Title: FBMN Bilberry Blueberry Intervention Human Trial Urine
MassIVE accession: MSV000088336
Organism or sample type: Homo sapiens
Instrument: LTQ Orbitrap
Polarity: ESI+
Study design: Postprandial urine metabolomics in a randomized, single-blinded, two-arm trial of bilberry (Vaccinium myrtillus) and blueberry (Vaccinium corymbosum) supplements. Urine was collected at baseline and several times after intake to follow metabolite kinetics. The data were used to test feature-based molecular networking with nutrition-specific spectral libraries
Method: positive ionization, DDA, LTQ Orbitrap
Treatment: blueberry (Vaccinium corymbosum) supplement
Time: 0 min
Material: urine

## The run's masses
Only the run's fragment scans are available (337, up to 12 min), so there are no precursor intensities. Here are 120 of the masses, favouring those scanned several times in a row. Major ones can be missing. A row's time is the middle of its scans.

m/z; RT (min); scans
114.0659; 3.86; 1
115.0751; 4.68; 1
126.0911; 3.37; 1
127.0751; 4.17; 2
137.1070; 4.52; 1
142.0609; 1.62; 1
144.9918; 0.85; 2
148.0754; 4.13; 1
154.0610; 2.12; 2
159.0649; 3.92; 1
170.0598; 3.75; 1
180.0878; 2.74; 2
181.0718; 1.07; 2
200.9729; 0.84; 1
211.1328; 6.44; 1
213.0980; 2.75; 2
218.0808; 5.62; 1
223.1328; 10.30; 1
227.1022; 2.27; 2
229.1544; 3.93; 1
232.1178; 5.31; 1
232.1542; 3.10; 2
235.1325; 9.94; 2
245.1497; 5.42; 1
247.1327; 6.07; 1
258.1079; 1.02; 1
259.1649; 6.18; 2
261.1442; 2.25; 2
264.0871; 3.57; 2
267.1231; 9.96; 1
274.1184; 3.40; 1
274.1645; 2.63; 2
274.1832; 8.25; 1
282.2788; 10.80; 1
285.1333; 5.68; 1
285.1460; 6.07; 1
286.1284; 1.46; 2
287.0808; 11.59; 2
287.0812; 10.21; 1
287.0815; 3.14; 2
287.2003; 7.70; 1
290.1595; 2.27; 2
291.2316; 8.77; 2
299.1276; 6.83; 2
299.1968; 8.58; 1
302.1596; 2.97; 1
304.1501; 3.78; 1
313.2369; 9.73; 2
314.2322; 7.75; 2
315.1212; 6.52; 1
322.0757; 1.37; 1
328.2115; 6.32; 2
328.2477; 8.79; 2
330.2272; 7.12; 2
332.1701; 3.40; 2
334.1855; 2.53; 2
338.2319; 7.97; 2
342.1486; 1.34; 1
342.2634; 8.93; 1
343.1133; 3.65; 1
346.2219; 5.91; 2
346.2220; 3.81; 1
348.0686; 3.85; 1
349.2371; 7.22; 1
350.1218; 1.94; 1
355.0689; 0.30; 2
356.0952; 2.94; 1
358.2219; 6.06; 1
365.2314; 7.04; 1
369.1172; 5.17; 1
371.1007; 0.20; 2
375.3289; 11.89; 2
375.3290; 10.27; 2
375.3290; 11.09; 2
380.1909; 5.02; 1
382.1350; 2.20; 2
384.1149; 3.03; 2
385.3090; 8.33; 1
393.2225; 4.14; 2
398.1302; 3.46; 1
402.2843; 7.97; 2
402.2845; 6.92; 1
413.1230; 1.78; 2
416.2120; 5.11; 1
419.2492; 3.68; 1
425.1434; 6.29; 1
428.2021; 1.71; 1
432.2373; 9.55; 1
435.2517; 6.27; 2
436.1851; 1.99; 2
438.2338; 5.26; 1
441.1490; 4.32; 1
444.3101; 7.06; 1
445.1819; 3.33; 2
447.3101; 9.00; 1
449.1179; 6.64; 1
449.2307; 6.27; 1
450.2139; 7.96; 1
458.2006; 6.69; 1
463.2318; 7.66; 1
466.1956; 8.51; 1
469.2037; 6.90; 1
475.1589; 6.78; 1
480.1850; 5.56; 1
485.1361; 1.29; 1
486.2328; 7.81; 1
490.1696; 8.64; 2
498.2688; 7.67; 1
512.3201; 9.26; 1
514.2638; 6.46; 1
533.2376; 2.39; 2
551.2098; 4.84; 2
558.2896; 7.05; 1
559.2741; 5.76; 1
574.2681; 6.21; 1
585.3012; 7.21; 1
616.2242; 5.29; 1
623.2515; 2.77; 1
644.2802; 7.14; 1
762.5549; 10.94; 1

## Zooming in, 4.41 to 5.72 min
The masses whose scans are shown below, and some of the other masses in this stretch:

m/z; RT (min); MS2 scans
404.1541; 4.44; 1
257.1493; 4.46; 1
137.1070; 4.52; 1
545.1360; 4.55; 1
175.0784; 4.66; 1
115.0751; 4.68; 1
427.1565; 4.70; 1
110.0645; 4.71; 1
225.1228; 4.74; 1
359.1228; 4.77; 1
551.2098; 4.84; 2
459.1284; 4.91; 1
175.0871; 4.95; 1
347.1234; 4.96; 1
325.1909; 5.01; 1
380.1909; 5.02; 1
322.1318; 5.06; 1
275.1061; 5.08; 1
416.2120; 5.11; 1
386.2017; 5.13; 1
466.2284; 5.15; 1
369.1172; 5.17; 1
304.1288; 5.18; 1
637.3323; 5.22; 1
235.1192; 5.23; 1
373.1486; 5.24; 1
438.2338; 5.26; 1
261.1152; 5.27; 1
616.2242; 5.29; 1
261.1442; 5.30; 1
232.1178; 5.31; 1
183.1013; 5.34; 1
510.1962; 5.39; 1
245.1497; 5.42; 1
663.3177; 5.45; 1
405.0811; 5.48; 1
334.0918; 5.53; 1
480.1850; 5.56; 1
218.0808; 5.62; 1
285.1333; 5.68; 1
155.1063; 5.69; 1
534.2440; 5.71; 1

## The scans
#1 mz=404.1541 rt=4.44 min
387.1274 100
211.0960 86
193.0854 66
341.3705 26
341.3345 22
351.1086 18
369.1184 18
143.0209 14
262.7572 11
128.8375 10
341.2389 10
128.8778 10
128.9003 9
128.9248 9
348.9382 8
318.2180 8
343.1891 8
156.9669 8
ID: The ion is C17H26NO10+.
Peaks: 193.0854 C11H13O3+ | 211.0960 C11H15O4+ loss of C6H11NO6 | 369.1184 C17H21O9+ loss of H2O + NH3 | 387.1274 C17H23O10+ loss of NH3

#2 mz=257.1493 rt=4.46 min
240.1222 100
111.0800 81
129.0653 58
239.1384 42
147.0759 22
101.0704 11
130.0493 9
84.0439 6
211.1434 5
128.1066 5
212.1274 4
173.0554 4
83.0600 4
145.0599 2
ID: Likely formula C12H20N2O4 ([M+H]+, ion C12H21N2O4+). Class: Carboxylic acids and derivatives.
Peaks: 84.0439 C4H6NO+ loss of C8H15NO3 | 101.0704 C4H9N2O+ loss of C8H12O3 | 111.0800 C7H11O+ loss of C5H10N2O3 | 128.1066 C7H14NO+ loss of C5H7NO3 | 129.0653 C5H9N2O2+ loss of C7H12O2 | 130.0493 C5H8NO3+ loss of C7H13NO | 147.0759 C5H11N2O3+ loss of C7H10O | 211.1434 C11H19N2O2+ loss of CH2O2 | 212.1274 C11H18NO3+ loss of CH3NO | 239.1384 C12H19N2O3+ loss of H2O | 240.1222 C12H18NO4+ loss of NH3

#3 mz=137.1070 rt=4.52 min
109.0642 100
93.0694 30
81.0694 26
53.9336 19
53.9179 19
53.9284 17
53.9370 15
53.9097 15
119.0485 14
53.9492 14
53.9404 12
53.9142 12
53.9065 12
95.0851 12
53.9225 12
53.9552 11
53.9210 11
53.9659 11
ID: Tentative composition C8H13N2+. Much of the strong signal is not assigned to this ion.

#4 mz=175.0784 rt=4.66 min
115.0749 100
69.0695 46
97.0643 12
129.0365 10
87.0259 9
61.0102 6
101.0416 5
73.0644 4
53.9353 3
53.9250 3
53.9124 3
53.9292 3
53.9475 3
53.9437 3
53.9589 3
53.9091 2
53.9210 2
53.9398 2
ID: The ion is C8H15O2S+.
Peaks: 61.0102 C2H5S+ loss of C6H10O2 | 69.0695 C5H9+ loss of C3H6O2S | 73.0644 C4H9O+ loss of C4H6OS | 87.0259 C4H7S+ loss of C4H8O2 | 97.0643 C6H9O+ loss of C2H6OS | 101.0416 C5H9S+ loss of C3H6O2 | 115.0749 C6H11O2+ loss of C2H4S | 129.0365 C6H9OS+ loss of C2H6O

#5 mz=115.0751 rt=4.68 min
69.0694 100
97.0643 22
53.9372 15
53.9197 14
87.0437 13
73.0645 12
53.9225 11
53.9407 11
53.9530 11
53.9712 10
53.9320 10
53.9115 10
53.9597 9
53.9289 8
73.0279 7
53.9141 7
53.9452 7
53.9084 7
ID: The ion is C6H11O2+.
Chance of each structure for C6H10O2 [M+H]+: Hexane-2,5-dione, CC(=O)CCC(C)=O: 12% | Caprolactone, O=C1CCCCCO1: 12% | Gamma-Caprolactone, CCC1CCC(=O)O1: 5% | not listed: 71%
Peaks: 69.0694 C5H9+ loss of CH2O2 | 73.0279 C3H5O2+ loss of C3H6 | 73.0645 C4H9O+ loss of C2H2O | 87.0437 C4H7O2+ loss of C2H4 | 97.0643 C6H9O+ loss of H2O

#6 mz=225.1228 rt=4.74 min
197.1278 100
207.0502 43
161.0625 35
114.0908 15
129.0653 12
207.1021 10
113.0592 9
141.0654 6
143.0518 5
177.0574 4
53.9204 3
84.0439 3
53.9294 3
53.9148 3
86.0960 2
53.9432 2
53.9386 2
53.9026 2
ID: The ion is C11H17N2O3+. Another ion of the same compound would help confirm this.
Peaks: 113.0592 C6H9O2+ loss of C5H8N2O | 114.0908 C6H12NO+ loss of C5H5NO2 | 129.0653 C5H9N2O2+ loss of C6H8O | 141.0654 C6H9N2O2+ loss of C5H8O | 197.1278 C10H17N2O2+ loss of CO

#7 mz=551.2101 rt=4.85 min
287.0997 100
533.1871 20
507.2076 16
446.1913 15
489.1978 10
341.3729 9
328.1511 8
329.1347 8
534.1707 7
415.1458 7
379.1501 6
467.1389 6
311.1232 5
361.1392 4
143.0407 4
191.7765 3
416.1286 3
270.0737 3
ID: [2M+Na]+ of C13H16N2O4, probably Phenylacetylglutamine, NC(=O)CCC(NC(=O)Cc1ccccc1)C(=O)O. Another ion of the same compound would help confirm this.
Peaks: 287.0997 C13H16N2NaO4+ | 311.1232 C14H19N2O6+ | 328.1511 C17H23NNaO4+ | 415.1458 C19H24N2NaO7+ loss of C7H8N2O

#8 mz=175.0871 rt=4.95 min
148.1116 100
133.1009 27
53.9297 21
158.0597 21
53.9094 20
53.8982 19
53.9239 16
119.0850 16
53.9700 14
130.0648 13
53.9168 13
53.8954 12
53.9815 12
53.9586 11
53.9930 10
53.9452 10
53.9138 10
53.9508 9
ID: Tentative composition C10H11N2O+. Possibly formed in the source. Much of the strong signal is not assigned to this ion.

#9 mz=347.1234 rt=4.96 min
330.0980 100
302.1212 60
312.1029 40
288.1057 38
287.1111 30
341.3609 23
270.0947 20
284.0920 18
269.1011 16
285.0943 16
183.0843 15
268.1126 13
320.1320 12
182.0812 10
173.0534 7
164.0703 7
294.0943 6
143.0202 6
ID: Tentative composition C17H19N2O6+. Much of the strong signal is not assigned to this ion.

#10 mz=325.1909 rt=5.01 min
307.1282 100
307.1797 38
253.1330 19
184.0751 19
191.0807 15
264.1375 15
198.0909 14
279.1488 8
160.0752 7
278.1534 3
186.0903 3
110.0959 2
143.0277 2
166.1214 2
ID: The ion is C20H25N2O2+.
Peaks: 160.0752 C10H10NO+ loss of C10H15NO | 184.0751 C12H10NO+ loss of C8H15NO | 191.0807 C10H11N2O2+ loss of C10H14 | 198.0909 C13H12NO+ loss of C7H13NO | 253.1330 C16H17N2O+ loss of C4H8O | 264.1375 C18H18NO+ loss of C2H7NO | 279.1488 C18H19N2O+ loss of C2H6O | 307.1797 C20H23N2O+ loss of H2O

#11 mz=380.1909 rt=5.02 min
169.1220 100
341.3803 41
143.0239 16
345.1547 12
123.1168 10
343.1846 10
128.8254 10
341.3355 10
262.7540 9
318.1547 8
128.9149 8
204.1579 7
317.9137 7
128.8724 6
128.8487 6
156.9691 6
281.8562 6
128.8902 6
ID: No confident formula. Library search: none.

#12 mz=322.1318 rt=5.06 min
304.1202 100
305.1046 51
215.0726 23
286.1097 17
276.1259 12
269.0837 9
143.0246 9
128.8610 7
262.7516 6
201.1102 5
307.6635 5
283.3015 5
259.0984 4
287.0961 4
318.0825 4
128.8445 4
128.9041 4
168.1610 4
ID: Likely formula C13H23NO6S ([M+H]+, ion C13H24NO6S+). Class: Carboxylic acids and derivatives.
Peaks: 215.0726 C10H15O3S+ loss of C3H9NO3 | 259.0984 C12H19O4S+ loss of CH5NO2 | 269.0837 C13H17O4S+ loss of 2 H2O + NH3 | 276.1259 C12H22NO4S+ loss of CH2O2 | 286.1097 C13H20NO4S+ loss of 2 H2O | 304.1202 C13H22NO5S+ loss of H2O | 305.1046 C13H21O6S+ loss of NH3

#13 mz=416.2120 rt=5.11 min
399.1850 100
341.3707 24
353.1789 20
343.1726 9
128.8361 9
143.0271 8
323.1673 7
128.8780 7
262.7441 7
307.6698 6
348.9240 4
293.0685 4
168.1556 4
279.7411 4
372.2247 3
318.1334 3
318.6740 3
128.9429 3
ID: Losses from the precursor: NH3 to 399.1850. Formula candidates: C16H34NO11+, score 0.11. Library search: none.

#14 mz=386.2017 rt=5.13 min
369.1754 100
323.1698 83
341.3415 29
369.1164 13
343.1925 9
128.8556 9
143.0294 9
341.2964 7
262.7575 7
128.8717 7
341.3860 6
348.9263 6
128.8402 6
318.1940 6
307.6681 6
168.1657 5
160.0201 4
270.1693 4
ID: Losses from the precursor: NH3 to 369.1754. Formula candidates: C15H32NO10+, score 0.74. Under C15H32NO10+: peaks explained: 369.1754 C15H29O10+, 323.1698 C14H27O8+, 270.1693 C14H24NO4+. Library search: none.

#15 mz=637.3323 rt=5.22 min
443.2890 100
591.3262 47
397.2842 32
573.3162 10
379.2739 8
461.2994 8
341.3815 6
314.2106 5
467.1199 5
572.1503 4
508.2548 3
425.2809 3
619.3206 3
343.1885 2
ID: Level 4: C32H48N2O11 | [M+H]+.
Peaks: 314.2106 C20H28NO2+ | 379.2739 C25H35N2O+ | 397.2842 C25H37N2O2+ | 443.2890 C26H39N2O4+ loss of C6H10O7 | 461.2994 C26H41N2O5+ loss of C6H8O6 | 573.3162 C31H45N2O8+ loss of CH2O2 + H2O | 591.3262 C31H47N2O9+ loss of CH2O2

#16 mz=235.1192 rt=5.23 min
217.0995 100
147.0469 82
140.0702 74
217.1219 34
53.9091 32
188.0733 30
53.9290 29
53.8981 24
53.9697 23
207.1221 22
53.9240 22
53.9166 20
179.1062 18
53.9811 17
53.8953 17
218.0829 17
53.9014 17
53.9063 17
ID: No confident formula. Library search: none.

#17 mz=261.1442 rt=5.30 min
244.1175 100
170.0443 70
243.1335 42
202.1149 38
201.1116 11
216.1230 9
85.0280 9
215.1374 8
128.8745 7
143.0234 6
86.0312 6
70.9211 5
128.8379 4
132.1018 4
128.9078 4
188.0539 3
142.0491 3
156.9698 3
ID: The ion is C11H21N2O5+.
Peaks: 85.0280 C4H5O2+ loss of C7H16N2O3 | 201.1116 C10H17O4+ loss of CH4N2O | 216.1230 C10H18NO4+ loss of CH3NO | 243.1335 C11H19N2O4+ loss of H2O | 244.1175 C11H18NO5+ loss of NH3

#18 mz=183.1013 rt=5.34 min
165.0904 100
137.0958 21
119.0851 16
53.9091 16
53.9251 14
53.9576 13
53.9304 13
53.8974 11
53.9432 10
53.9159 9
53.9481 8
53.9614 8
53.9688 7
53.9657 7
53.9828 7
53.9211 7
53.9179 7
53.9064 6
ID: Likely formula C10H14O3 ([M+H]+, ion C10H15O3+).
Peaks: 119.0851 C9H11+ loss of CH2O2 + H2O | 137.0958 C9H13O+ loss of CH2O2 | 165.0904 C10H13O2+ loss of H2O

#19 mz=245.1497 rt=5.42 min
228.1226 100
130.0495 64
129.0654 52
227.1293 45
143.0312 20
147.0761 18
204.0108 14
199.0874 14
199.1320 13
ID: Likely formula C11H20N2O4 ([M+H]+, ion C11H21N2O4+). Class: Carboxylic acids and derivatives.
Chance of each structure for C11H20N2O4 [M+H]+: isocaproylglutamine, CC(C)CCC(=O)NC(CCC(N)=O)C(=O)O: 7% | hexanoylglutamine, CCCCCC(=O)NC(CCC(N)=O)C(=O)O: 7% | not listed: 86%
Peaks: 129.0654 C5H9N2O2+ loss of C6H12O2 | 130.0495 C5H8NO3+ loss of C6H13NO | 147.0761 C5H11N2O3+ loss of C6H10O | 228.1226 C11H18NO4+ loss of NH3

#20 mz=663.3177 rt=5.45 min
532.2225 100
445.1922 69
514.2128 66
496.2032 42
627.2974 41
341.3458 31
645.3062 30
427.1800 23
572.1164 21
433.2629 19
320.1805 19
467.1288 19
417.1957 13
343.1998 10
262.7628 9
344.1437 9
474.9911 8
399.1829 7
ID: Losses from the precursor: H2O to 645.3062, 2 H2O to 627.2974. No confident formula. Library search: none.

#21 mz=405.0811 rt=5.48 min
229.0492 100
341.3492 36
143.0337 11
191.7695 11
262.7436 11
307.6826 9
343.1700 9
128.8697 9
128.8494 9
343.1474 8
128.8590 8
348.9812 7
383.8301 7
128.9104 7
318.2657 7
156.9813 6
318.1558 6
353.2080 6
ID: Tentative composition C19H17O10+.
Chance of each structure for C19H16O10 [M+H]+: O=C(O)C1OC(Oc2ccc3c(c2)oc(=O)c2cc(O)ccc23)C(O)C(O)C1O: 9% | Euxanthic acid, O=C(O)C1OC(Oc2ccc3oc4cccc(O)c4c(=O)c3c2)C(O)C(O)C1O: 7% | urolithin A 8-O-glucuronide, O=C(O)C1OC(Oc2ccc3c(c2)c(=O)oc2cc(O)ccc23)C(O)C(O)C1O: 4% | not listed: 80%
Peaks: 229.0492 C13H9O4+ loss of C6H8O6

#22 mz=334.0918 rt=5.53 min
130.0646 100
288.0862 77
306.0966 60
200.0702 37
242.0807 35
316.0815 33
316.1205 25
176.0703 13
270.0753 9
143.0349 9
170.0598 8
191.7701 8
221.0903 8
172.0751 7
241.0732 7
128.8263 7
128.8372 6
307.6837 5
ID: The ion is C16H16NO7+.
Peaks: 130.0646 C9H8N+ | 170.0598 C11H8NO+ loss of C5H8O6 | 172.0751 C11H10NO+ loss of C5H6O6 | 176.0703 C10H10NO2+ loss of C6H6O5 | 200.0702 C12H10NO2+ loss of C4H6O5 | 242.0807 C14H12NO3+ loss of C2H4O4 | 270.0753 C15H12NO4+ loss of CH2O2 + H2O | 288.0862 C15H14NO5+ loss of CH2O2 | 306.0966 C15H16NO6+ loss of CO | 316.0815 C16H14NO6+ loss of H2O

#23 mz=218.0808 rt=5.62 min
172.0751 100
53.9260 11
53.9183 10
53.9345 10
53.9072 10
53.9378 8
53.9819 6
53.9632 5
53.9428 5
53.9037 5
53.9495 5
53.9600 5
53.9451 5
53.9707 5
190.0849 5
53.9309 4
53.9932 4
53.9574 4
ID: Likely formula C12H11NO3 ([M+H]+, ion C12H12NO3+).
Peaks: 172.0751 C11H10NO+ loss of CH2O2 | 190.0849 C11H12NO2+ loss of CO

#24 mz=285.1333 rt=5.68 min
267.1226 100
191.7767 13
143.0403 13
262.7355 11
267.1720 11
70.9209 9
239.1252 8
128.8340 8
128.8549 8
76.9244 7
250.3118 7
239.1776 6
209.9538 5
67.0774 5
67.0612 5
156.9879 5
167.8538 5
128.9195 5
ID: Tentative composition C14H21O6+. Another ion of the same compound would help confirm this.
Peaks: 267.1226 C14H19O5+ loss of H2O

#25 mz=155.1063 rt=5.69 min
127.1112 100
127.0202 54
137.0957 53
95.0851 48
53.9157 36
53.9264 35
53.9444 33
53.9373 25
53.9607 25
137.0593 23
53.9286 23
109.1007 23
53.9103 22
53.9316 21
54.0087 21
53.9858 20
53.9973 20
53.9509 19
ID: The ion is C9H15O2+. Much of the strong signal is not assigned to this ion.

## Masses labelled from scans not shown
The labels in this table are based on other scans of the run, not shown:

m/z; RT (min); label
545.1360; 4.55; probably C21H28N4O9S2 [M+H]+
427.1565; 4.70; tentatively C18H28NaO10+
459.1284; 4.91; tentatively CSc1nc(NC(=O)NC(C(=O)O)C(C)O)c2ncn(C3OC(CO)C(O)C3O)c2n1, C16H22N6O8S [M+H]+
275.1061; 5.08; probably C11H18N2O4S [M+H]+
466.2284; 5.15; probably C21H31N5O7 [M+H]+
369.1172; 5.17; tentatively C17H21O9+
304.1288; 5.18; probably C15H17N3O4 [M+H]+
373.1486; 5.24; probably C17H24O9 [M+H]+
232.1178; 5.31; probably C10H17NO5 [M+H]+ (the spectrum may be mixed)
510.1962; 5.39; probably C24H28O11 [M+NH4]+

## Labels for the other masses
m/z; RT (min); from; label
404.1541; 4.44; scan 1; C17H26NO10+
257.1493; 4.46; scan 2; probably C12H20N2O4 [M+H]+
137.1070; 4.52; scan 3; tentatively C8H13N2+ (the spectrum may be mixed)
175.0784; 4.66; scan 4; C8H15O2S+
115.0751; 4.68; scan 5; C6H11O2+
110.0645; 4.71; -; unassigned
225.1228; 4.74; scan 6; probably C11H17N2O3+
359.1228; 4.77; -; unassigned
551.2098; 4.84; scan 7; likely Phenylacetylglutamine, C13H16N2O4 [2M+Na]+
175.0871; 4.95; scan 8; tentatively C10H11N2O+ (the spectrum may be mixed)
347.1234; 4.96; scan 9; tentatively C17H19N2O6+ (the spectrum may be mixed)
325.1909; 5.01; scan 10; C20H25N2O2+
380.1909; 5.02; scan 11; unassigned
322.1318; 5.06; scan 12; probably C13H23NO6S [M+H]+
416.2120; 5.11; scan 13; unassigned
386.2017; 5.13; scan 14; unassigned
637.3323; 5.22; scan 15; probably C32H48N2O11 [M+H]+
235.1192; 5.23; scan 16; unassigned
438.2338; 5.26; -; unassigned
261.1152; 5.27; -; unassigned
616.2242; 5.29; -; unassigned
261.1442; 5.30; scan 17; C11H21N2O5+
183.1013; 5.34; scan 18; probably C10H14O3 [M+H]+
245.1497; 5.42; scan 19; probably C11H20N2O4 [M+H]+
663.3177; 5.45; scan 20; unassigned
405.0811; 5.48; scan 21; tentatively C19H17O10+
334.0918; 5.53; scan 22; C16H16NO7+
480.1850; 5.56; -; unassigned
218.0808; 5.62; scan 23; probably C12H11NO3 [M+H]+
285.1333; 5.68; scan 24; tentatively C14H21O6+
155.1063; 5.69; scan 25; probably C9H15O2+ (the spectrum may be mixed)
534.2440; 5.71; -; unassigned